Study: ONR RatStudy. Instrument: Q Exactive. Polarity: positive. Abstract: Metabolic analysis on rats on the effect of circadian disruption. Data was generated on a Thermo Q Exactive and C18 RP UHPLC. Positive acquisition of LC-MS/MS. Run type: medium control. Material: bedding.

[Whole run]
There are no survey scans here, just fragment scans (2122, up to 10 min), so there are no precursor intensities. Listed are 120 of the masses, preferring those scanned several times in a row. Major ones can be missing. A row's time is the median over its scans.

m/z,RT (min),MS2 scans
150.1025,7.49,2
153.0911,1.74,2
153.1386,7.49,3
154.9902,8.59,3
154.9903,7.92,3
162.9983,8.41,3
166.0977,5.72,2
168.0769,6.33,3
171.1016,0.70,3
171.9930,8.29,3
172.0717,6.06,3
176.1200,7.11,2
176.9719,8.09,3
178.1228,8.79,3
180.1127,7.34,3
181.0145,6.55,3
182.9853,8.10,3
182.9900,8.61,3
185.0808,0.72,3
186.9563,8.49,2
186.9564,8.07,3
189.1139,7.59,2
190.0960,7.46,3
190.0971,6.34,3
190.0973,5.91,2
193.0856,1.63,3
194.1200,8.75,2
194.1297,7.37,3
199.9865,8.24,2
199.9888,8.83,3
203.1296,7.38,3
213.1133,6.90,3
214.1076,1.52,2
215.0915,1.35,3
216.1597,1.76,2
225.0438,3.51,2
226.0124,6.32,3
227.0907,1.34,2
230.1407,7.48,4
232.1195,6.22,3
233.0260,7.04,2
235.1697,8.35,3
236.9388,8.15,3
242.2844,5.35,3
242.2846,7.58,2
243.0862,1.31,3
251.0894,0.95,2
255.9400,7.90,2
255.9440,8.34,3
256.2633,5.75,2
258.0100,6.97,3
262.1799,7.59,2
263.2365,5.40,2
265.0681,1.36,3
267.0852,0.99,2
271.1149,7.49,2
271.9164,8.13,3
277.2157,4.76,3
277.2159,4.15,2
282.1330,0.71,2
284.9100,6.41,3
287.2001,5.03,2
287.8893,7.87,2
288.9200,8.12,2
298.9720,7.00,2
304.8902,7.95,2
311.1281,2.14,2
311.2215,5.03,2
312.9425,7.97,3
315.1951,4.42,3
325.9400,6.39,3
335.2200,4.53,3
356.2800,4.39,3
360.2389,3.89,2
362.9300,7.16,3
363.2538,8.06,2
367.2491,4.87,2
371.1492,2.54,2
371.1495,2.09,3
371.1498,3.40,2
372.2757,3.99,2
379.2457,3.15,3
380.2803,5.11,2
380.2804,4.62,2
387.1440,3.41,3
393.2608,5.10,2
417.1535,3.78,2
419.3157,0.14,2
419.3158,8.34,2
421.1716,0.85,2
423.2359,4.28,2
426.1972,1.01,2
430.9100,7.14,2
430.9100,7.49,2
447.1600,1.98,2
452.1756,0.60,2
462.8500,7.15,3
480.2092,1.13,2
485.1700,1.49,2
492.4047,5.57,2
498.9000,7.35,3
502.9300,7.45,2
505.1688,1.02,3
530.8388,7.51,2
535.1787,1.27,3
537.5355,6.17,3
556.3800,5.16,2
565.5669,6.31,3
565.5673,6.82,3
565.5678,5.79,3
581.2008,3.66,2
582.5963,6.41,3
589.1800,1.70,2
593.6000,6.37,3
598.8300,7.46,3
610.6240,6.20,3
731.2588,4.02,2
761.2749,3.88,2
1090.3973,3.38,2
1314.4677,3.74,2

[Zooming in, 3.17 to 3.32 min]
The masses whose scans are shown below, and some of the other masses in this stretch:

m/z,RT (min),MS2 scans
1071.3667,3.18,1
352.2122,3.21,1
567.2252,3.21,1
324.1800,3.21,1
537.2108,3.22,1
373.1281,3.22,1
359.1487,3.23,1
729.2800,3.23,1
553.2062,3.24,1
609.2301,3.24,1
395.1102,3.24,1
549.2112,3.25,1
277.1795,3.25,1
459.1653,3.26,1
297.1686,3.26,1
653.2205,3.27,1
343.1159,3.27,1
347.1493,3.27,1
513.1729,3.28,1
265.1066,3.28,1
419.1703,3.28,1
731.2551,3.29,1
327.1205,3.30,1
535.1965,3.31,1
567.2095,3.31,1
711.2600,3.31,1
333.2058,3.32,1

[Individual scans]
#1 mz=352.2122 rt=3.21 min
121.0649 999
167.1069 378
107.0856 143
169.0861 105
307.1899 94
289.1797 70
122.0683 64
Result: The ion is C19H30NO5+. Confidence 0.94.
Assigned peaks:
- 107.0856 C8H11+
- 121.0649 C8H9O+
- 167.1069 C10H15O2+
- 169.0861 C9H13O3+
- 289.1797 C18H25O3+ (loss of CH5NO2)
- 307.1899 C18H27O4+ (loss of CH3NO)

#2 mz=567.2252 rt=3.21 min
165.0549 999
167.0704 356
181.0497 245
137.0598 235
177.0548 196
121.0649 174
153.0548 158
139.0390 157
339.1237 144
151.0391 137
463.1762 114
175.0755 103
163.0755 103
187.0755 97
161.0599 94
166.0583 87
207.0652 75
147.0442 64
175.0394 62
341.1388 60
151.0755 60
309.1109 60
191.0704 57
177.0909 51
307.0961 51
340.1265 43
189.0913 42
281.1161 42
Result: Tentative composition C31H35O10+. This scan alone may not settle the call. Confidence 0.60.
Assigned peaks:
- 121.0649 C8H9O+
- 137.0598 C8H9O2+
- 139.0390 C7H7O3+
- 147.0442 C9H7O2+
- 151.0391 C8H7O3+
- 151.0755 C9H11O2+
- 153.0548 C8H9O3+
- 161.0599 C10H9O2+
- 163.0755 C10H11O2+
- 165.0549 C9H9O3+
- 167.0704 C9H11O3+
- 175.0394 C10H7O3+
- 175.0755 C11H11O2+
- 177.0548 C10H9O3+
- 177.0909 C11H13O2+
- 181.0497 C9H9O4+
- 187.0755 C12H11O2+
- 189.0913 C12H13O2+
- 191.0704 C11H11O3+
- 207.0652 C11H11O4+
- 281.1161 C18H17O3+
- 307.0961 C19H15O4+
- 309.1109 C19H17O4+
- 339.1237 C20H19O5+
- 341.1388 C20H21O5+
- 463.1762 C27H27O7+

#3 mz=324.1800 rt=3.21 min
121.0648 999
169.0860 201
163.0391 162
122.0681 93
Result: Tentative composition C17H26NO5+. Confidence 0.84.
Assigned peaks:
- 121.0648 C8H9O+
- 163.0391 C9H7O3+
- 169.0860 C9H13O3+

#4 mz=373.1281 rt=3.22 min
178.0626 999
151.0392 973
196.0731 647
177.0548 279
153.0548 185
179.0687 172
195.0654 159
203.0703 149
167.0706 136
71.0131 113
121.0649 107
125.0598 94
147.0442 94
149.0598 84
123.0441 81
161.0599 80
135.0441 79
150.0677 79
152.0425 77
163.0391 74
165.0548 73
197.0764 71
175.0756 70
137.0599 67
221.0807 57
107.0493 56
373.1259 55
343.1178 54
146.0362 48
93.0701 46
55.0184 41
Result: Likely formula C20H20O7 ([M+H]+, ion C20H21O7+). Confidence 0.90.
Ranked candidates for C20H20O7 [M+H]+:
- COc1cc(C(=O)C(CO)Oc2ccc(C=CC=O)cc2OC)ccc1O (in silico): 0.18
- none of these: 0.82
Assigned peaks:
- 55.0184 C3H3O+
- 71.0131 C3H3O2+
- 93.0701 C7H9+
- 107.0493 C7H7O+
- 121.0649 C8H9O+
- 123.0441 C7H7O2+
- 125.0598 C7H9O2+
- 135.0441 C8H7O2+
- 137.0599 C8H9O2+
- 147.0442 C9H7O2+
- 149.0598 C9H9O2+
- 151.0392 C8H7O3+
- 153.0548 C8H9O3+
- 161.0599 C10H9O2+
- 163.0391 C9H7O3+
- 165.0548 C9H9O3+
- 167.0706 C9H11O3+
- 175.0756 C11H11O2+
- 177.0548 C10H9O3+
- 178.0626 C10H10O3+•
- 195.0654 C10H11O4+
- 196.0731 C10H12O4+•
- 203.0703 C12H11O3+
- 221.0807 C12H13O4+
- 343.1178 C19H19O6+ (loss of CH2O)
- 373.1259 C20H21O7+ (precursor)

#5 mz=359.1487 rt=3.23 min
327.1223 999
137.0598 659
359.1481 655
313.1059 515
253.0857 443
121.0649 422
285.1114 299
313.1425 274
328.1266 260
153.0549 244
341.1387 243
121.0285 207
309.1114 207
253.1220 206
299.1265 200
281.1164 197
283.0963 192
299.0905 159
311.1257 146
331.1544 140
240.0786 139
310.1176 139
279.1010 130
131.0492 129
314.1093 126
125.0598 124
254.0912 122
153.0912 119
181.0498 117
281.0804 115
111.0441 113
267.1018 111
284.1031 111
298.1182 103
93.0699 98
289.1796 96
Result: Likely formula C20H22O6 ([M+H]+, ion C20H23O6+). Confidence 0.95. Class: 2-arylbenzofuran flavonoids.
Ranked candidates for C20H22O6 [M+H]+:
- COc1cc(-c2cc3cc(CCCO)cc(OC)c3o2)cc(OC)c1O: 0.49
- none of these: 0.51
Assigned peaks:
- 93.0699 C7H9+
- 111.0441 C6H7O2+
- 121.0285 C7H5O2+
- 121.0649 C8H9O+
- 125.0598 C7H9O2+
- 131.0492 C9H7O+
- 137.0598 C8H9O2+
- 153.0549 C8H9O3+
- 153.0912 C9H13O2+
- 181.0498 C9H9O4+
- 240.0786 C15H12O3+•
- 253.0857 C16H13O3+
- 253.1220 C17H17O2+
- 267.1018 C17H15O3+ (loss of C3H8O3)
- 279.1010 C18H15O3+
- 281.0804 C17H13O4+
- 281.1164 C18H17O3+ (loss of C2H6O3)
- 283.0963 C17H15O4+ (loss of C3H8O2)
- 284.1031 C17H16O4+•
- 285.1114 C17H17O4+ (loss of C3H6O2)
- 299.0905 C17H15O5+ (loss of C3H8O)
- 299.1265 C18H19O4+ (loss of C2H4O2)
- 309.1114 C19H17O4+
- 313.1059 C18H17O5+ (loss of C2H6O)
- 313.1425 C19H21O4+ (loss of CH2O2)
- 327.1223 C19H19O5+ (loss of CH4O)
- 331.1544 C19H23O5+ (loss of CO)
- 341.1387 C20H21O5+ (loss of H2O)
- 359.1481 C20H23O6+ (precursor)

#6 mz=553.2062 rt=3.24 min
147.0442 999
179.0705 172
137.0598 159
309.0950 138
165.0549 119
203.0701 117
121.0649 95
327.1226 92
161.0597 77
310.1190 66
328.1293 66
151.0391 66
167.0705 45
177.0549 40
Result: Tentative composition C30H33O10+. Confidence 0.78.
Assigned peaks:
- 121.0649 C8H9O+
- 137.0598 C8H9O2+
- 147.0442 C9H7O2+
- 151.0391 C8H7O3+
- 161.0597 C10H9O2+
- 165.0549 C9H9O3+
- 167.0705 C9H11O3+
- 177.0549 C10H9O3+
- 179.0705 C10H11O3+
- 203.0701 C12H11O3+
- 327.1226 C19H19O5+

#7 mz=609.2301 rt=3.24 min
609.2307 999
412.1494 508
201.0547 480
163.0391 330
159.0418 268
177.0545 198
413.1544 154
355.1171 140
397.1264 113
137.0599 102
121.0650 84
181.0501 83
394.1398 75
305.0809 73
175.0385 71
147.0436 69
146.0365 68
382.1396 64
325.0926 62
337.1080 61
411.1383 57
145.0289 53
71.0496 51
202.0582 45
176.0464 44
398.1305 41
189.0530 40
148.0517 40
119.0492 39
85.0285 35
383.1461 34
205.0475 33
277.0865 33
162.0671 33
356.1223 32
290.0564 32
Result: [M+Na]+ of C31H38O11; a weak lead is COc1cc(C(O)C(CO)Oc2c(OC)cc(C3Oc4c(OC)cc(CCCO)cc4C3CO)cc2OC)ccc1O or something close to it. Confidence 0.50.
Ranked candidates for C31H38O11 [M+Na]+:
- COc1cc(C(O)C(CO)Oc2c(OC)cc(C3Oc4c(OC)cc(CCCO)cc4C3CO)cc2OC)ccc1O: 0.13
- COc1cc(CC2COC(c3cc(OC)c(OC(CO)C(O)c4ccc(O)c(OC)c4)c(OC)c3)C2CO)ccc1O: 0.06
- none of these: 0.81
Assigned peaks:
- 71.0496 C4H7O+
- 85.0285 C4H5O2+
- 119.0492 C8H7O+
- 121.0650 C8H9O+
- 137.0599 C8H9O2+
- 145.0289 C9H5O2+
- 146.0365 C9H6O2+•
- 147.0436 C9H7O2+
- 159.0418 C8H8NaO2+
- 163.0391 C9H7O3+
- 175.0385 C10H7O3+
- 177.0545 C10H9O3+
- 181.0501 C9H9O4+
- 189.0530 C9H10NaO3+
- 201.0547 C12H9O3+
- 205.0475 C9H10NaO4+
- 277.0865 C18H13O3+
- 305.0809 C19H13O4+
- 325.0926 C15H17O8+
- 337.1080 C20H17O5+
- 383.1461 C20H24NaO6+
- 412.1494 C21H25NaO7+•
- 609.2307 C31H38NaO11+ (precursor)

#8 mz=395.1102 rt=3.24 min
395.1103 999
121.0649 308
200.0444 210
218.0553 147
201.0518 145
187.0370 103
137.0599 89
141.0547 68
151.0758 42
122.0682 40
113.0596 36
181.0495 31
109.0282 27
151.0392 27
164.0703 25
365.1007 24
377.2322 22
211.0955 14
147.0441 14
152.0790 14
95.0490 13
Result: Appears at about the same time as scan 4, and the two masses fit one molecule, C20H20O7, as [M+H]+ there and [M+Na]+ here. That would make the ion C20H20NaO7+.
Assigned peaks:
- 95.0490 C6H7O+
- 109.0282 C6H5O2+
- 113.0596 C6H9O2+
- 121.0649 C8H9O+
- 137.0599 C8H9O2+
- 141.0547 C7H9O3+
- 147.0441 C9H7O2+
- 151.0392 C8H7O3+
- 151.0758 C9H11O2+
- 181.0495 C9H9O4+
- 187.0370 C9H8NaO3+
- 200.0444 C10H9NaO3+•
- 201.0518 C10H10NaO3+
- 218.0553 C10H11NaO4+•
- 365.1007 C19H18NaO6+ (loss of CH2O)
- 395.1103 C20H20NaO7+ (precursor)

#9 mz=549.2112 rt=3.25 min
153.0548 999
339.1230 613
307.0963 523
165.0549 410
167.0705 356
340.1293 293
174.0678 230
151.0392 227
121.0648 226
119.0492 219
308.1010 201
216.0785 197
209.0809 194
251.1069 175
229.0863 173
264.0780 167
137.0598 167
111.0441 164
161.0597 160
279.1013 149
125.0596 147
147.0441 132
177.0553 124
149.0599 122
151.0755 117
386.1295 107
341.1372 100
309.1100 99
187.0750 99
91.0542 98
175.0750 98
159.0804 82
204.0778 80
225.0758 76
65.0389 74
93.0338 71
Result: Tentative composition C31H33O9+. Confidence 0.74.
Assigned peaks:
- 65.0389 C5H5+
- 91.0542 C7H7+
- 93.0338 C6H5O+
- 111.0441 C6H7O2+
- 119.0492 C8H7O+
- 121.0648 C8H9O+
- 125.0596 C7H9O2+
- 137.0598 C8H9O2+
- 147.0441 C9H7O2+
- 149.0599 C9H9O2+
- 151.0392 C8H7O3+
- 151.0755 C9H11O2+
- 153.0548 C8H9O3+
- 159.0804 C11H11O+
- 161.0597 C10H9O2+
- 165.0549 C9H9O3+
- 167.0705 C9H11O3+
- 174.0678 C11H10O2+•
- 175.0750 C11H11O2+
- 177.0553 C10H9O3+
- 187.0750 C12H11O2+
- 209.0809 C11H13O4+
- 216.0785 C13H12O3+•
- 225.0758 C11H13O5+
- 229.0863 C14H13O3+
- 251.1069 C17H15O2+
- 264.0780 C17H12O3+•
- 279.1013 C18H15O3+
- 307.0963 C19H15O4+
- 339.1230 C20H19O5+
- 341.1372 C20H21O5+
- 386.1295 C28H18O2+•

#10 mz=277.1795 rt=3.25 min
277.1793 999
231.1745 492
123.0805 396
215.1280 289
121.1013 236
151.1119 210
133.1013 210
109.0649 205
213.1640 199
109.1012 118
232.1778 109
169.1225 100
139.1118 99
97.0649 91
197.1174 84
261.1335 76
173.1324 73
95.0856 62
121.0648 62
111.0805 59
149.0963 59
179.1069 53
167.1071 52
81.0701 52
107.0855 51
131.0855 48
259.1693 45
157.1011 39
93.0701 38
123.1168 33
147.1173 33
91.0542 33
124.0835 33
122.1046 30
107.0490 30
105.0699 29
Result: [M+H]+ of C17H24O3; best candidate, uncertain: 13-Keto-8(14)-Podocarpen-18-oic acid, CC1(C(=O)O)CCCC2(C)C3CCC(=O)C=C3CCC12. Confidence 0.59.
Ranked candidates for C17H24O3 [M+H]+:
- 13-Keto-8(14)-Podocarpen-18-oic acid, CC1(C(=O)O)CCCC2(C)C3CCC(=O)C=C3CCC12: 0.59
- CC1(C(=O)O)CCC2C(CCC3=CC(=O)CCC32C)C1: 0.04
- CC(C)=C1CC(C)(C(=O)O)C23CCCC12CC(=O)CC3: 0.03
- none of these: 0.34
Assigned peaks:
- 81.0701 C6H9+
- 91.0542 C7H7+
- 93.0701 C7H9+
- 95.0856 C7H11+
- 97.0649 C6H9O+
- 105.0699 C8H9+
- 107.0490 C7H7O+
- 107.0855 C8H11+
- 109.0649 C7H9O+
- 109.1012 C8H13+
- 111.0805 C7H11O+
- 121.0648 C8H9O+
- 121.1013 C9H13+
- 123.0805 C8H11O+
- 123.1168 C9H15+
- 131.0855 C10H11+
- 133.1013 C10H13+
- 139.1118 C9H15O+
- 147.1173 C11H15+
- 149.0963 C10H13O+
- 151.1119 C10H15O+
- 157.1011 C12H13+
- 167.1071 C10H15O2+
- 169.1225 C10H17O2+
- 173.1324 C13H17+
- 179.1069 C11H15O2+ (loss of C6H10O)
- 197.1174 C11H17O3+ (loss of C6H8)
- 213.1640 C16H21+ (loss of CH2O2 + H2O)
- 231.1745 C16H23O+ (loss of CH2O2)
- 259.1693 C17H23O2+ (loss of H2O)
- 277.1793 C17H25O3+ (precursor)

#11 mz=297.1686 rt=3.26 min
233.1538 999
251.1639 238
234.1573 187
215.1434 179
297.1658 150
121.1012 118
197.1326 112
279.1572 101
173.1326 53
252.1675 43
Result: Likely formula C16H24O5 ([M+H]+, ion C16H25O5+). Confidence 0.85.
Assigned peaks:
- 121.1012 C9H13+
- 173.1326 C13H17+
- 197.1326 C15H17+
- 215.1434 C15H19O+
- 233.1538 C15H21O2+ (loss of CH2O2 + H2O)
- 251.1639 C15H23O3+ (loss of CH2O2)

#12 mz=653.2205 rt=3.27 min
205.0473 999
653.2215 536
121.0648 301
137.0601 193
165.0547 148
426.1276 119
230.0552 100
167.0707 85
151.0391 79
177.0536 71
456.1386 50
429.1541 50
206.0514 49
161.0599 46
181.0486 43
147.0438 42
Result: Likely formula C32H38O13 ([M+Na]+, ion C32H38NaO13+). Confidence 0.78. Class: Furanoid lignans. This ion alone may not settle the call.
Assigned peaks:
- 121.0648 C8H9O+
- 137.0601 C8H9O2+
- 147.0438 C9H7O2+
- 151.0391 C8H7O3+
- 161.0599 C10H9O2+
- 165.0547 C9H9O3+
- 167.0707 C9H11O3+
- 181.0486 C9H9O4+
- 205.0473 C9H10NaO4+
- 230.0552 C11H11NaO4+•
- 426.1276 C21H23NaO8+•
- 653.2215 C32H38NaO13+ (precursor)

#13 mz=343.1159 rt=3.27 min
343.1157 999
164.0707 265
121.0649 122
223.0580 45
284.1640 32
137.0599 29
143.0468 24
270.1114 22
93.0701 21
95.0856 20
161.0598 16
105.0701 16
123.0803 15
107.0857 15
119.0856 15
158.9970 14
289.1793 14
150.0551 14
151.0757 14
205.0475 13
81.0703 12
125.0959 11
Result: Fragments with one fitting formula: 119.0856 C9H11+, 107.0857 C8H11+, 105.0701 C8H9+, 95.0856 C7H11+, 93.0701 C7H9+.

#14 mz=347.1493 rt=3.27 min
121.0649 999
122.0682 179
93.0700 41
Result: Likely formula C19H22O6 ([M+H]+, ion C19H23O6+). Confidence 0.82.
Ranked candidates:
- CC=C1C(O)OC=C(C(O)OC)C1CC(=O)OCCc1ccc(O)cc1 as [M+H-H2O]+: 0.07
- CC=C1COC=C(C(=O)OC)C1CC(=O)OCCc1ccc(O)cc1 as [M+H]+ (in silico): 0.05
- none of these: 0.88
Assigned peaks:
- 93.0700 C7H9+
- 121.0649 C8H9O+

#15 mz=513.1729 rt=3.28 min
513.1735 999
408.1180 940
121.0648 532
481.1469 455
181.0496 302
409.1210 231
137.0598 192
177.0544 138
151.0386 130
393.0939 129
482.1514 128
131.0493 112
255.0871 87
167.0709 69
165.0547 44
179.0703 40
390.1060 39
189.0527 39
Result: Candidate ion formulas, none certain: C22H29N2O12+ 0.15. Mass differences fit CH4O to 481.1469.

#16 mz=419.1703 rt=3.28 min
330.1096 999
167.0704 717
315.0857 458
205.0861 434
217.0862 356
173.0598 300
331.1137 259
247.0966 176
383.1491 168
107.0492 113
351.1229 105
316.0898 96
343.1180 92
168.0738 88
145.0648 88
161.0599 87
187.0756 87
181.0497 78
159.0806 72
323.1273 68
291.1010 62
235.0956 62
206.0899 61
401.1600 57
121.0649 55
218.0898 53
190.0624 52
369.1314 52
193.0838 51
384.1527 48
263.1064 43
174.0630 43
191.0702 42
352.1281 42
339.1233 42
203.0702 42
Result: [M+H]+ of C22H26O8. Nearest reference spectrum syringaresinol, COc1cc(C2OCC3C(c4cc(OC)c(O)c(OC)c4)OCC23)cc(OC)c1O; the fit is partial, so an isomer is as likely. (Lignans, neolignans and related compounds > Furanoid lignans).
Assigned peaks:
- 107.0492 C7H7O+
- 145.0648 C10H9O+
- 167.0704 C9H11O3+
- 173.0598 C11H9O2+
- 181.0497 C9H9O4+
- 187.0756 C12H11O2+
- 203.0702 C12H11O3+
- 205.0861 C12H13O3+
- 217.0862 C13H13O3+
- 235.0956 C13H15O4+
- 247.0966 C14H15O4+
- 291.1010 C19H15O3+
- 315.0857 C17H15O6+
- 330.1096 C18H18O6+•
- 339.1233 C20H19O5+
- 343.1180 C19H19O6+ (loss of C3H8O2)
- 351.1229 C21H19O5+

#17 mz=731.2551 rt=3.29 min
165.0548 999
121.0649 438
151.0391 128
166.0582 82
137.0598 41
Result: Tentative composition C36H43O16+. Confidence 0.69.
Assigned peaks:
- 121.0649 C8H9O+
- 137.0598 C8H9O2+
- 151.0391 C8H7O3+
- 165.0548 C9H9O3+

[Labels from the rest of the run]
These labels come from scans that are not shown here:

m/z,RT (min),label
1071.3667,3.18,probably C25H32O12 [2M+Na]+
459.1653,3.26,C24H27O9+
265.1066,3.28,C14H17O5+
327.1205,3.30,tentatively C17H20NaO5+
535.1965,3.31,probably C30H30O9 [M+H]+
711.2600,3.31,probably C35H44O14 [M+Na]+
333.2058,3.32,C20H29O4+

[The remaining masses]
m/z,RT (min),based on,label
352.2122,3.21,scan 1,C19H30NO5+
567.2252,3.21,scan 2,tentatively C31H35O10+
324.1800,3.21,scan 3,tentatively C17H26NO5+
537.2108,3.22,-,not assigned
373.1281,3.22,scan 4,probably C20H20O7 [M+H]+
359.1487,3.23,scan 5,probably C20H22O6 [M+H]+
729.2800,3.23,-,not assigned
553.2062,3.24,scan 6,tentatively C30H33O10+
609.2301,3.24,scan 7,"tentatively COc1cc(C(O)C(CO)Oc2c(OC)cc(C3Oc4c(OC)cc(CCCO)cc4C3CO)cc2OC)ccc1O or an isomer, C31H38O11 [M+Na]+"
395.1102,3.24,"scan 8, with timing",probably [M+Na]+ of the molecule that gives 373.1281 (C20H20O7)
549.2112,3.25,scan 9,tentatively C31H33O9+
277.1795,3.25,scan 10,"tentatively 13-Keto-8(14)-Podocarpen-18-oic acid, C17H24O3 [M+H]+"
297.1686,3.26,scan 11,probably C16H24O5 [M+H]+
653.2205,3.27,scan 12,probably C32H38O13 [M+Na]+
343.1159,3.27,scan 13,not assigned
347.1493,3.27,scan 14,probably C19H22O6 [M+H]+
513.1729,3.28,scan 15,not assigned
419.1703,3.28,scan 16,"tentatively syringaresinol or an isomer, C22H26O8 [M+H]+"
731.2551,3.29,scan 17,tentatively C36H43O16+
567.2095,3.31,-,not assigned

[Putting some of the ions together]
- At 3.22 min, 2 masses probably come from one molecule, C20H20O7: 373.1281 [M+H]+ and 395.1102 [M+Na]+.